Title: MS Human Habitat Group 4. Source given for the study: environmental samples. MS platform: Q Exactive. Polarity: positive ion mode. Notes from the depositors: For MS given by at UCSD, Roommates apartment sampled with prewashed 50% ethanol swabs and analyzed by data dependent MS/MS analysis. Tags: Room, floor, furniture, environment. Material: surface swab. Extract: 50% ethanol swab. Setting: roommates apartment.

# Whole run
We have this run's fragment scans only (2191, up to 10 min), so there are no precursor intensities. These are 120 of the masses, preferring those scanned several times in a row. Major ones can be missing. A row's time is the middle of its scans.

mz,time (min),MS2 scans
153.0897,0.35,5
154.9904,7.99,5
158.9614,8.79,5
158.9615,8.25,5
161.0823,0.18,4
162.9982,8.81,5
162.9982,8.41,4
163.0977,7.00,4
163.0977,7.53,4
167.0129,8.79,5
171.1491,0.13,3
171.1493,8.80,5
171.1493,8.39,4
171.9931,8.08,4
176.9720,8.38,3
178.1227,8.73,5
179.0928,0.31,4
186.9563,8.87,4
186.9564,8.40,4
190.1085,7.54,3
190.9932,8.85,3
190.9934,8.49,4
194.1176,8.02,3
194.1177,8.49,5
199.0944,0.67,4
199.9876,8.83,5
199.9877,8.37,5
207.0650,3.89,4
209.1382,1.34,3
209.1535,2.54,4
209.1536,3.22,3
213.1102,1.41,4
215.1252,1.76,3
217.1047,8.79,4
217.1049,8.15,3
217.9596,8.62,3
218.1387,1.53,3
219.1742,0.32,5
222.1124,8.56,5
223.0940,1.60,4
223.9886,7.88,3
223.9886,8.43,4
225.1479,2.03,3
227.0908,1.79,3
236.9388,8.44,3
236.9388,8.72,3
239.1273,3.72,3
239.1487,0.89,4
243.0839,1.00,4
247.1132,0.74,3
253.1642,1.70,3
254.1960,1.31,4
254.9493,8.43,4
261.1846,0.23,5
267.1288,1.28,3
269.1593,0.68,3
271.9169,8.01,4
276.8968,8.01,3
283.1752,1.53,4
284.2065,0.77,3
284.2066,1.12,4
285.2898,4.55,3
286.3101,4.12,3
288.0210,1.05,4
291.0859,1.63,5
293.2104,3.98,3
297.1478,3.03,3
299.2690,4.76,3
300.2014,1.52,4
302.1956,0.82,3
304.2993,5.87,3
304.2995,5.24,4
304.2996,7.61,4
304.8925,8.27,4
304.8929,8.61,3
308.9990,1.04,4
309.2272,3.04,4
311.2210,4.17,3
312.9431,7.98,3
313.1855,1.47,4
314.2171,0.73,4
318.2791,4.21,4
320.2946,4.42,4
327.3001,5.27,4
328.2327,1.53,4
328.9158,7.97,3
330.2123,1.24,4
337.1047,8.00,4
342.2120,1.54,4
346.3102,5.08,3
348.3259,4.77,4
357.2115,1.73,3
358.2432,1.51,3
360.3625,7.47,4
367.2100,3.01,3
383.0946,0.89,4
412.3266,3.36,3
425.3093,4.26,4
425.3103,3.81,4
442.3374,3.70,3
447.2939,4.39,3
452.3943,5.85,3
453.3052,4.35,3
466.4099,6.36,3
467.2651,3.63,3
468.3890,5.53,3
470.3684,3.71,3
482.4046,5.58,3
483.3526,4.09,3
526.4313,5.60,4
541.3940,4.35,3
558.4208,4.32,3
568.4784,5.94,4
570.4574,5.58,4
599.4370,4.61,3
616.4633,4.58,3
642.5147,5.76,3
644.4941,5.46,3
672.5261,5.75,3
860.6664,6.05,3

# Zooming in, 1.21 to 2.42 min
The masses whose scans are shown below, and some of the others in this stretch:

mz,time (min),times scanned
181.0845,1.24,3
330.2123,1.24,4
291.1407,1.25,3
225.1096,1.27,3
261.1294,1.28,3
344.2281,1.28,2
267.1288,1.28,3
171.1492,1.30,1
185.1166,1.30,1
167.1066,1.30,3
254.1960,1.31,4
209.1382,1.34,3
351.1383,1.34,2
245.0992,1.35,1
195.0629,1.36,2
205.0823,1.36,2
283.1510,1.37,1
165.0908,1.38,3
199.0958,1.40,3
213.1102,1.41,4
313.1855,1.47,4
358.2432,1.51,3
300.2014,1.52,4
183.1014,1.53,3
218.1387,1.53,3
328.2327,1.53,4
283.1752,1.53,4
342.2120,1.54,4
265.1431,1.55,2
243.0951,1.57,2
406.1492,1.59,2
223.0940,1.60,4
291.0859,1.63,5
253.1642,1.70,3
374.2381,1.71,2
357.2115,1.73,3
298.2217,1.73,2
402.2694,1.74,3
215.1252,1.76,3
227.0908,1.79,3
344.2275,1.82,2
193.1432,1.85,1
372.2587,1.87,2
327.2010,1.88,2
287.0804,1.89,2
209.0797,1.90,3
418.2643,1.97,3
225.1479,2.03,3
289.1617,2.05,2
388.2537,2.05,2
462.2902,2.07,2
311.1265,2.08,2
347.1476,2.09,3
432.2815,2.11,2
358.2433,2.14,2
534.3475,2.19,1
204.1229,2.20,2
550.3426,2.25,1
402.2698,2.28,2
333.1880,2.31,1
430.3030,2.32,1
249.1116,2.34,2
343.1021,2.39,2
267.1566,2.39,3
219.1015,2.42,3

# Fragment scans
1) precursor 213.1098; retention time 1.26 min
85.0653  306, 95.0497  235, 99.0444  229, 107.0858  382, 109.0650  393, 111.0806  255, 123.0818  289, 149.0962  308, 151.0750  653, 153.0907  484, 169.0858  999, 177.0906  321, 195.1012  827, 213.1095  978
Ion formula probably C9H18NaO4+. This spectrum alone may not be enough to confirm it.

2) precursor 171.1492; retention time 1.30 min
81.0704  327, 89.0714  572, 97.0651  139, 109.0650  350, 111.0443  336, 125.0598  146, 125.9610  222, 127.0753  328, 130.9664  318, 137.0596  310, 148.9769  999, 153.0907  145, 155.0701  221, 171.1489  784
Fragment formulas: 97.0651 C6H9O+, 89.0714 C3H9N2O+, 81.0704 C6H9+. Ion formula probably C9H19N2O+. Much of the strong signal is not assigned to this ion.

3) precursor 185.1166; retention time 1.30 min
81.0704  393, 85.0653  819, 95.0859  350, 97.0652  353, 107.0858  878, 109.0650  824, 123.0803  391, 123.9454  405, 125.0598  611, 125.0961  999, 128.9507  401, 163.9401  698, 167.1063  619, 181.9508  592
Mass differences fit H2O to 167.1063, C2H4O2 to 125.0961. By mass alone: 125.0598 C7H9O2+, 109.0650 C7H9O+, 107.0858 C8H11+, 85.0653 C5H9O+, 81.0704 C6H9+.

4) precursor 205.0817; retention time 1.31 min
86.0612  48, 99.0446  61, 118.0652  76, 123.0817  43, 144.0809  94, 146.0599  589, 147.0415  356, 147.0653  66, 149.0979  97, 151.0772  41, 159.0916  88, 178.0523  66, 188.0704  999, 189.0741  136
Assigned product ions: 147.0415 C7H8NaO2+, 99.0446 C5H7O2+. Ion formula probably C10H14NaO3+. Much of the strong signal is not assigned to this ion.

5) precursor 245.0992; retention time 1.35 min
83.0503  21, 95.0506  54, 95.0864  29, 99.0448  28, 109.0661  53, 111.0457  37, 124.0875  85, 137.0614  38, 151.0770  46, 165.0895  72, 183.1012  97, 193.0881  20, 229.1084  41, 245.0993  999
By mass alone: 95.0864 C7H11+.

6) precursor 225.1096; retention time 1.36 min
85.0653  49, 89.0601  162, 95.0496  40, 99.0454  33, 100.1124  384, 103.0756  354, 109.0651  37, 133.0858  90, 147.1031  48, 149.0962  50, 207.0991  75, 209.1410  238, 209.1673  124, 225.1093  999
Fragment formulas: 207.0991 C10H16NaO3+, 103.0756 C5H11O2+, 89.0601 C4H9O2+. Likely formula C10H18O4 ([M+Na]+, ion C10H18NaO4+).

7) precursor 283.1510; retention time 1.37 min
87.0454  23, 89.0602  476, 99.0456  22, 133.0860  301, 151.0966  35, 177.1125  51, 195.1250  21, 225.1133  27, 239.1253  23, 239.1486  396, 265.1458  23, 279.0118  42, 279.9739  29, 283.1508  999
Ion formula probably C13H24NaO5+. This spectrum alone may not be enough to confirm it.

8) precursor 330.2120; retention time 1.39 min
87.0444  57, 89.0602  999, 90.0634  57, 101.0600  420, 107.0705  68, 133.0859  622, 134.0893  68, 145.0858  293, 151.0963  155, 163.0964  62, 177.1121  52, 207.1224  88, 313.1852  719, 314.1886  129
Assigned ions: 313.1852 C13H29O8+, 145.0858 C7H13O3+, 101.0600 C5H9O2+, 89.0602 C4H9O2+. Likely formula C13H28O8 ([M+NH4]+, ion C13H32NO8+). Likely class: Glycerolipids.
Candidates for C13H28O8 [M+NH4]+, with the chance of each:
  OCCOCCOCCOCC(O)COCCOCCO (in silico) 0.07
  OCCOCCOCCOCCOCC(O)COCCO (in silico) 0.04
  pentaerythritol ethoxylate (3/4 EO/OH), OCCOCC(COCCO)(COCCO)COCCO 0.03
  other 0.86

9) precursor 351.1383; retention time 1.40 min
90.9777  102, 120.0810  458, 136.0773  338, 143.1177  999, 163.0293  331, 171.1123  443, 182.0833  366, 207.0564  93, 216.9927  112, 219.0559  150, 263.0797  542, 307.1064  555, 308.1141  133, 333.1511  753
By mass alone: 120.0810 C8H10N+. Commonly read as 120.0810 (phenylalanine immonium), though other structures fit.

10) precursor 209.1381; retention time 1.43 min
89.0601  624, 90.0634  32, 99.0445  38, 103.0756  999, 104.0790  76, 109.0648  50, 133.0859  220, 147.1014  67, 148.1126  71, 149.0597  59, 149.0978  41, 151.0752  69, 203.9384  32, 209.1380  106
Peaks explained: 147.1014 C7H15O3+, 109.0648 C7H9O+, 103.0756 C5H11O2+, 89.0601 C4H9O2+. [M+H]+ of C9H20O5; best candidate, uncertain: COCCOCCOCCOCCO.
Candidates for C9H20O5 [M+H]+, with the chance of each:
  COCCOCCOCCOCCO 0.53
  other 0.47

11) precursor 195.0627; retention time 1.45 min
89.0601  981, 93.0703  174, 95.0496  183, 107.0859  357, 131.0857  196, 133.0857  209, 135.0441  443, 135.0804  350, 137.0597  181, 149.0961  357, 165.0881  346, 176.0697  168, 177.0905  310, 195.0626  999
Composition C8H12NaO4+; not identified further. This ion alone may not settle the call.

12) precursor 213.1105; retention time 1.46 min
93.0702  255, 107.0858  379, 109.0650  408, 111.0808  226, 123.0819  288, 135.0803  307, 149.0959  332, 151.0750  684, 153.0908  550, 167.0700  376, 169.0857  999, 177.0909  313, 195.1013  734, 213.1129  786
Mass differences fit H2O to 195.1013, C2H6O to 167.0700, C2H4O2 to 153.0908, CH2O2 + H2O to 149.0959. By mass alone: 111.0808 C7H11O+, 109.0650 C7H9O+, 107.0858 C8H11+.

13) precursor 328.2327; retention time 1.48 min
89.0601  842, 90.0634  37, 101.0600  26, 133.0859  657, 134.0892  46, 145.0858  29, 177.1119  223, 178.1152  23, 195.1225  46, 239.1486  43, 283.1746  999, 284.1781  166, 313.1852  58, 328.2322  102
Fragment formulas: 283.1746 C12H27O7+, 177.1119 C8H17O4+, 89.0601 C4H9O2+. [M+NH4]+ of C14H30O7; best candidate, uncertain: CCOCCOCCOCCOCCOCCOCCO.
Candidates for C14H30O7 [M+NH4]+, with the chance of each:
  CCOCCOCCOCCOCCOCCOCCO 0.62
  other 0.38

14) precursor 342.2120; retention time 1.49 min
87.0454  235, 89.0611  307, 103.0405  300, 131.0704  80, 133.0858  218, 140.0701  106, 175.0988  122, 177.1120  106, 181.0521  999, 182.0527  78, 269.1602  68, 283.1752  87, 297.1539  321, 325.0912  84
Assigned product ions: 297.1539 C12H25O8+, 283.1752 C12H27O7+, 269.1602 C11H25O7+, 177.1120 C8H17O4+, 131.0704 C6H11O3+. Ion formula probably C14H32NO8+.

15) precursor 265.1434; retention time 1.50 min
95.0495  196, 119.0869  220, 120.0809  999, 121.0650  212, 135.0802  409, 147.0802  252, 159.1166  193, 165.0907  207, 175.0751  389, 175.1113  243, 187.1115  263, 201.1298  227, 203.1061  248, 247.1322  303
Mass differences fit C6H10O4 to 119.0869. By mass alone: 159.1166 C12H15+, 121.0650 C8H9O+, 120.0809 C8H10N+, 95.0495 C6H7O+. Commonly read as 120.0809 (phenylalanine immonium), though other structures fit.

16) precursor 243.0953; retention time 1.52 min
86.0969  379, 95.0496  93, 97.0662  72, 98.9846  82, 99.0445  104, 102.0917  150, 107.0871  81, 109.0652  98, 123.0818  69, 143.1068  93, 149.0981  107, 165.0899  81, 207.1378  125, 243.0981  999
By mass alone: 102.0917 C5H12NO+, 99.0445 C5H7O2+, 86.0969 C5H12N+. Commonly read as 86.0969 (leucine or isoleucine immonium), though other structures fit.

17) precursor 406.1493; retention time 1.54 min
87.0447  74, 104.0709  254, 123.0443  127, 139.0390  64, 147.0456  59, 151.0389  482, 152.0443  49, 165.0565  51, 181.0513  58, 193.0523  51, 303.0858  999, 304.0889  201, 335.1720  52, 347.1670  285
Fragments: 303.0858 C16H15O6+, 151.0389 C8H7O3+. Likely formula C20H23NO8 ([M+H]+, ion C20H24NO8+).
Candidates for C20H23NO8 [M+H]+, with the chance of each:
  O=C(O)CCCNCc1c(O)cc(O)c2c1OC(c1ccc(O)c(O)c1)C(O)C2 (in silico) 0.14
  other 0.86

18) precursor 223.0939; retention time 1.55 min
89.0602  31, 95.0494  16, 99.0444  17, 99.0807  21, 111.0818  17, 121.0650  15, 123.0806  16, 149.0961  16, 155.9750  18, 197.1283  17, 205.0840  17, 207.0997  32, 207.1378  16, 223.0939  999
Ion formula probably C10H16NaO4+. A better scan would help confirm this.

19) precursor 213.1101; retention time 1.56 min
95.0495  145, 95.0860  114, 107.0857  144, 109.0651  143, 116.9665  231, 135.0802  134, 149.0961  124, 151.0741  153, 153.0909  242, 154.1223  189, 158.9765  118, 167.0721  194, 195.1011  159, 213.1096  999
Ion formula probably C9H18NaO4+. This spectrum alone may not be enough to confirm it.

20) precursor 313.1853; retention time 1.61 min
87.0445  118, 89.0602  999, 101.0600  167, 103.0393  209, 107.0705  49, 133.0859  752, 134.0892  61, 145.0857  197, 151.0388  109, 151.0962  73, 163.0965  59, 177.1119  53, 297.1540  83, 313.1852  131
Peaks explained: 151.0388 C8H7O3+, 145.0857 C7H13O3+, 103.0393 C4H7O3+, 101.0600 C5H9O2+, 89.0602 C4H9O2+, 87.0445 C4H7O2+. Ion formula probably C13H29O8+.

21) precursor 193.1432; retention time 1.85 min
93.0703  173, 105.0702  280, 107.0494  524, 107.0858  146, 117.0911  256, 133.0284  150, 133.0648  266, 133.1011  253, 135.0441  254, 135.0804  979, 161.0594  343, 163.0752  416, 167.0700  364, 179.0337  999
Assigned ions: 117.0911 C6H13O2+, 107.0858 C8H11+, 105.0702 C8H9+, 93.0703 C7H9+. Likely formula C9H20O4 ([M+H]+, ion C9H21O4+). Much of the strong signal is not assigned to this ion.

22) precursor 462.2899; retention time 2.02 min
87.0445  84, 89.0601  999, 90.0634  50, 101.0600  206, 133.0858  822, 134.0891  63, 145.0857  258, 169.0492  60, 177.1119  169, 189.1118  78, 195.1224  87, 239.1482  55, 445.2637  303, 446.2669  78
Fragments: 445.2637 C19H41O11+, 145.0857 C7H13O3+, 101.0600 C5H9O2+, 89.0601 C4H9O2+. Likely formula C19H40O11 ([M+NH4]+, ion C19H44NO11+).
Candidates for C19H40O11 [M+NH4]+, with the chance of each:
  OCCOCCOCCOCCOCCOCCOCCOCCOCC(O)CO (in silico) 0.08
  OCCOCCOCCOCCOCCOCCOCCOCCOCCOCO 0.03
  other 0.89

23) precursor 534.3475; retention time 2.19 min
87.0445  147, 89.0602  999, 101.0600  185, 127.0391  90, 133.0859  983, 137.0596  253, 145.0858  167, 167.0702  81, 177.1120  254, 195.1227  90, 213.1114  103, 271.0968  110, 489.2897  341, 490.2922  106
Peaks explained: 489.2897 C21H45O12+, 89.0602 C4H9O2+. Likely formula C23H48O12 ([M+NH4]+, ion C23H52NO12+).
Candidates for C23H48O12 [M+NH4]+, with the chance of each:
  COCCOCCOCCOCCOCCOCCOCCOCCOCCOCCOCCO 0.17
  CC(O)COCCOCCOCCOCCOCCOCCOCCOCCOCCOCCO 0.08
  other 0.75

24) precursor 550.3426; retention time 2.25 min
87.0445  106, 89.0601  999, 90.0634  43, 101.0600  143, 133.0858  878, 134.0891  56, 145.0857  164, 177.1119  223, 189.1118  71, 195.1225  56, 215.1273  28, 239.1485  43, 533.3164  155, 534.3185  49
Fragment formulas: 533.3164 C23H49O13+, 177.1119 C8H17O4+, 145.0857 C7H13O3+, 101.0600 C5H9O2+, 89.0601 C4H9O2+, 87.0445 C4H7O2+. Tentatively OCCOCCOCCOCC(COCCOCCO)(COCCOCCO)COCCOCCO or a related isomer (C23H48O13, [M+NH4]+).

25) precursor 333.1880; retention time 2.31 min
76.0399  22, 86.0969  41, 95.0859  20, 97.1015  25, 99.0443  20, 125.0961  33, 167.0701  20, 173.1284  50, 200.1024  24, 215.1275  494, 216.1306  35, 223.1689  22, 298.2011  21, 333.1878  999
Likely formula C14H30O7 ([M+Na]+, ion C14H30NaO7+). This ion alone may not settle the call.

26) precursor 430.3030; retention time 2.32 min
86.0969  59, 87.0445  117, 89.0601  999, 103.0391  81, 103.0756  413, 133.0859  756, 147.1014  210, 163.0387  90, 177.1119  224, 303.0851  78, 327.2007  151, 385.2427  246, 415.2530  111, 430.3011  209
By mass alone: 103.0756 C5H11O2+, 103.0391 C4H7O3+, 89.0601 C4H9O2+, 87.0445 C4H7O2+, 86.0969 C5H12N+. Commonly read as 89.0601 (polyethylene glycol unit), though other structures fit.

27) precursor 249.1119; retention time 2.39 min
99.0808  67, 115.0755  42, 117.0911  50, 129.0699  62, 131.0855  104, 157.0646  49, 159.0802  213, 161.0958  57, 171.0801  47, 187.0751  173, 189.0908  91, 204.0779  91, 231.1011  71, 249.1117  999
Composition C14H17O4+; not identified further.

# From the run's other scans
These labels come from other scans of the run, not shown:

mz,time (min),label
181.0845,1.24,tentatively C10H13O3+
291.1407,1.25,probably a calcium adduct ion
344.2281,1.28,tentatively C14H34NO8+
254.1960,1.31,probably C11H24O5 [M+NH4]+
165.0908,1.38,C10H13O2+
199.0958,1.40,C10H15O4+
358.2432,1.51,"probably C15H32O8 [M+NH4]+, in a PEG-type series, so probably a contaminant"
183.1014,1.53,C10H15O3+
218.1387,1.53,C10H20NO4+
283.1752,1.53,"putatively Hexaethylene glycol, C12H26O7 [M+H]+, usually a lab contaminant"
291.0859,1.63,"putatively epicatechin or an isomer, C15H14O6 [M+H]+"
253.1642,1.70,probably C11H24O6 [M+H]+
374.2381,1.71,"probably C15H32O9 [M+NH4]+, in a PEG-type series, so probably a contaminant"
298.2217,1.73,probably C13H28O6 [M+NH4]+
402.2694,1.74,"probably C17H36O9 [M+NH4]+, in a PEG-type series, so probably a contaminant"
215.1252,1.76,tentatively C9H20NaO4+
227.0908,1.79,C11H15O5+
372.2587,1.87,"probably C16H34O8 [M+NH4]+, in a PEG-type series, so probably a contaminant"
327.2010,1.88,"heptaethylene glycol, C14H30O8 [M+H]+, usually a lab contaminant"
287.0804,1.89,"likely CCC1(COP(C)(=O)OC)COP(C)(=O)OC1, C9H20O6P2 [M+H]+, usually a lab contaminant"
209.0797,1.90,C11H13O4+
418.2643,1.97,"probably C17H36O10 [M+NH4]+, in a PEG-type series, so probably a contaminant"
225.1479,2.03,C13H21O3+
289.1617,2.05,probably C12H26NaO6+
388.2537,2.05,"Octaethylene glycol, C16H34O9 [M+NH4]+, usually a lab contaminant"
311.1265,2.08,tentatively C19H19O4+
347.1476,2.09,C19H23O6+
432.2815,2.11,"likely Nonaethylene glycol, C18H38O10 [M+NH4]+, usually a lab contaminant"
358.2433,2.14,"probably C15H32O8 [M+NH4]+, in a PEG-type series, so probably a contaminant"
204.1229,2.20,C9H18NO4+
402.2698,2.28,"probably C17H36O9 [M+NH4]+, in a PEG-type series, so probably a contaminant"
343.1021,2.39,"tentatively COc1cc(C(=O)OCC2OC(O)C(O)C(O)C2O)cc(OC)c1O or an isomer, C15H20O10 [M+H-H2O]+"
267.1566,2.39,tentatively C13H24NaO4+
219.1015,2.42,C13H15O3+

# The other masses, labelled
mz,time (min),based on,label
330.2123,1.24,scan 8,probably C13H28O8 [M+NH4]+
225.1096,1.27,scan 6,probably C10H18O4 [M+Na]+
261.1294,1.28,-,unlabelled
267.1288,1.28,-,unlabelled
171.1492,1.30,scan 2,tentatively C9H19N2O+ (the spectrum may be mixed)
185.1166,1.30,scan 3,unlabelled
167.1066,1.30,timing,probably [M+H-2H2O]+ of the molecule that gives 225.1096 (C10H18O4)
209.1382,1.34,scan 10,"tentatively COCCOCCOCCOCCO, C9H20O5 [M+H]+, usually a lab contaminant"
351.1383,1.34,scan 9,unlabelled
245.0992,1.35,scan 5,unlabelled
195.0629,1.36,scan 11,probably C8H12NaO4+
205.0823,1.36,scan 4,tentatively C10H14NaO3+ (the spectrum may be mixed)
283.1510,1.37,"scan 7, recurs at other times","tentatively C13H24NaO5+ (perhaps background, or a peak's tail)"
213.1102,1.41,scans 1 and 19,tentatively C9H18NaO4+
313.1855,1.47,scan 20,"tentatively C13H29O8+, in a PEG-type series, so probably a contaminant"
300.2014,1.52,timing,"probably [M+NH4]+ of the molecule that gives 283.1752 (putatively Hexaethylene glycol), usually a lab contaminant"
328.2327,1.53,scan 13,"tentatively CCOCCOCCOCCOCCOCCOCCO, C14H30O7 [M+NH4]+, usually a lab contaminant"
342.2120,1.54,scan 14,tentatively C14H32NO8+
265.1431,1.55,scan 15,unlabelled
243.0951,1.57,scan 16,unlabelled
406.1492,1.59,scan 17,probably C20H23NO8 [M+H]+
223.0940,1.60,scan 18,tentatively C10H16NaO4+
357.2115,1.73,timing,"probably [M+H]+ of the molecule that gives 374.2381 (C15H32O9), in a PEG-type series, so probably a contaminant"
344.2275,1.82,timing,"probably [M+NH4]+ of the molecule that gives 327.2010 (heptaethylene glycol), usually a lab contaminant"
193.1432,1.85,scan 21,probably C9H20O4 [M+H]+ (the spectrum may be mixed)
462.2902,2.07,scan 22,"probably C19H40O11 [M+NH4]+, in a PEG-type series, so probably a contaminant"
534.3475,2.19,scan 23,"probably C23H48O12 [M+NH4]+, in a PEG-type series, so probably a contaminant"
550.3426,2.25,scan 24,"tentatively OCCOCCOCCOCC(COCCOCCO)(COCCOCCO)COCCOCCO or an isomer, C23H48O13 [M+NH4]+, usually a lab contaminant"
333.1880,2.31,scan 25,probably C14H30O7 [M+Na]+
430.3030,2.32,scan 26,unlabelled
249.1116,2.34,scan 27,C14H17O4+

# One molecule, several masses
- At 1.27 min, 2 masses probably come from one molecule, C10H18O4: 225.1096 [M+Na]+ and 167.1066 [M+H-2H2O]+.
- At 1.53 min, 2 masses probably come from one molecule, putatively Hexaethylene glycol (C12H26O7), usually a lab contaminant: 283.1752 [M+H]+ and 300.2014 [M+NH4]+.
- At 1.71 min, 2 masses probably come from one molecule, C15H32O9, in a PEG-type series, so probably a contaminant: 374.2381 [M+NH4]+ and 357.2115 [M+H]+.
- At 1.88 min, 2 masses probably come from one molecule, heptaethylene glycol (C14H30O8), usually a lab contaminant: 327.2010 [M+H]+ and 344.2275 [M+NH4]+.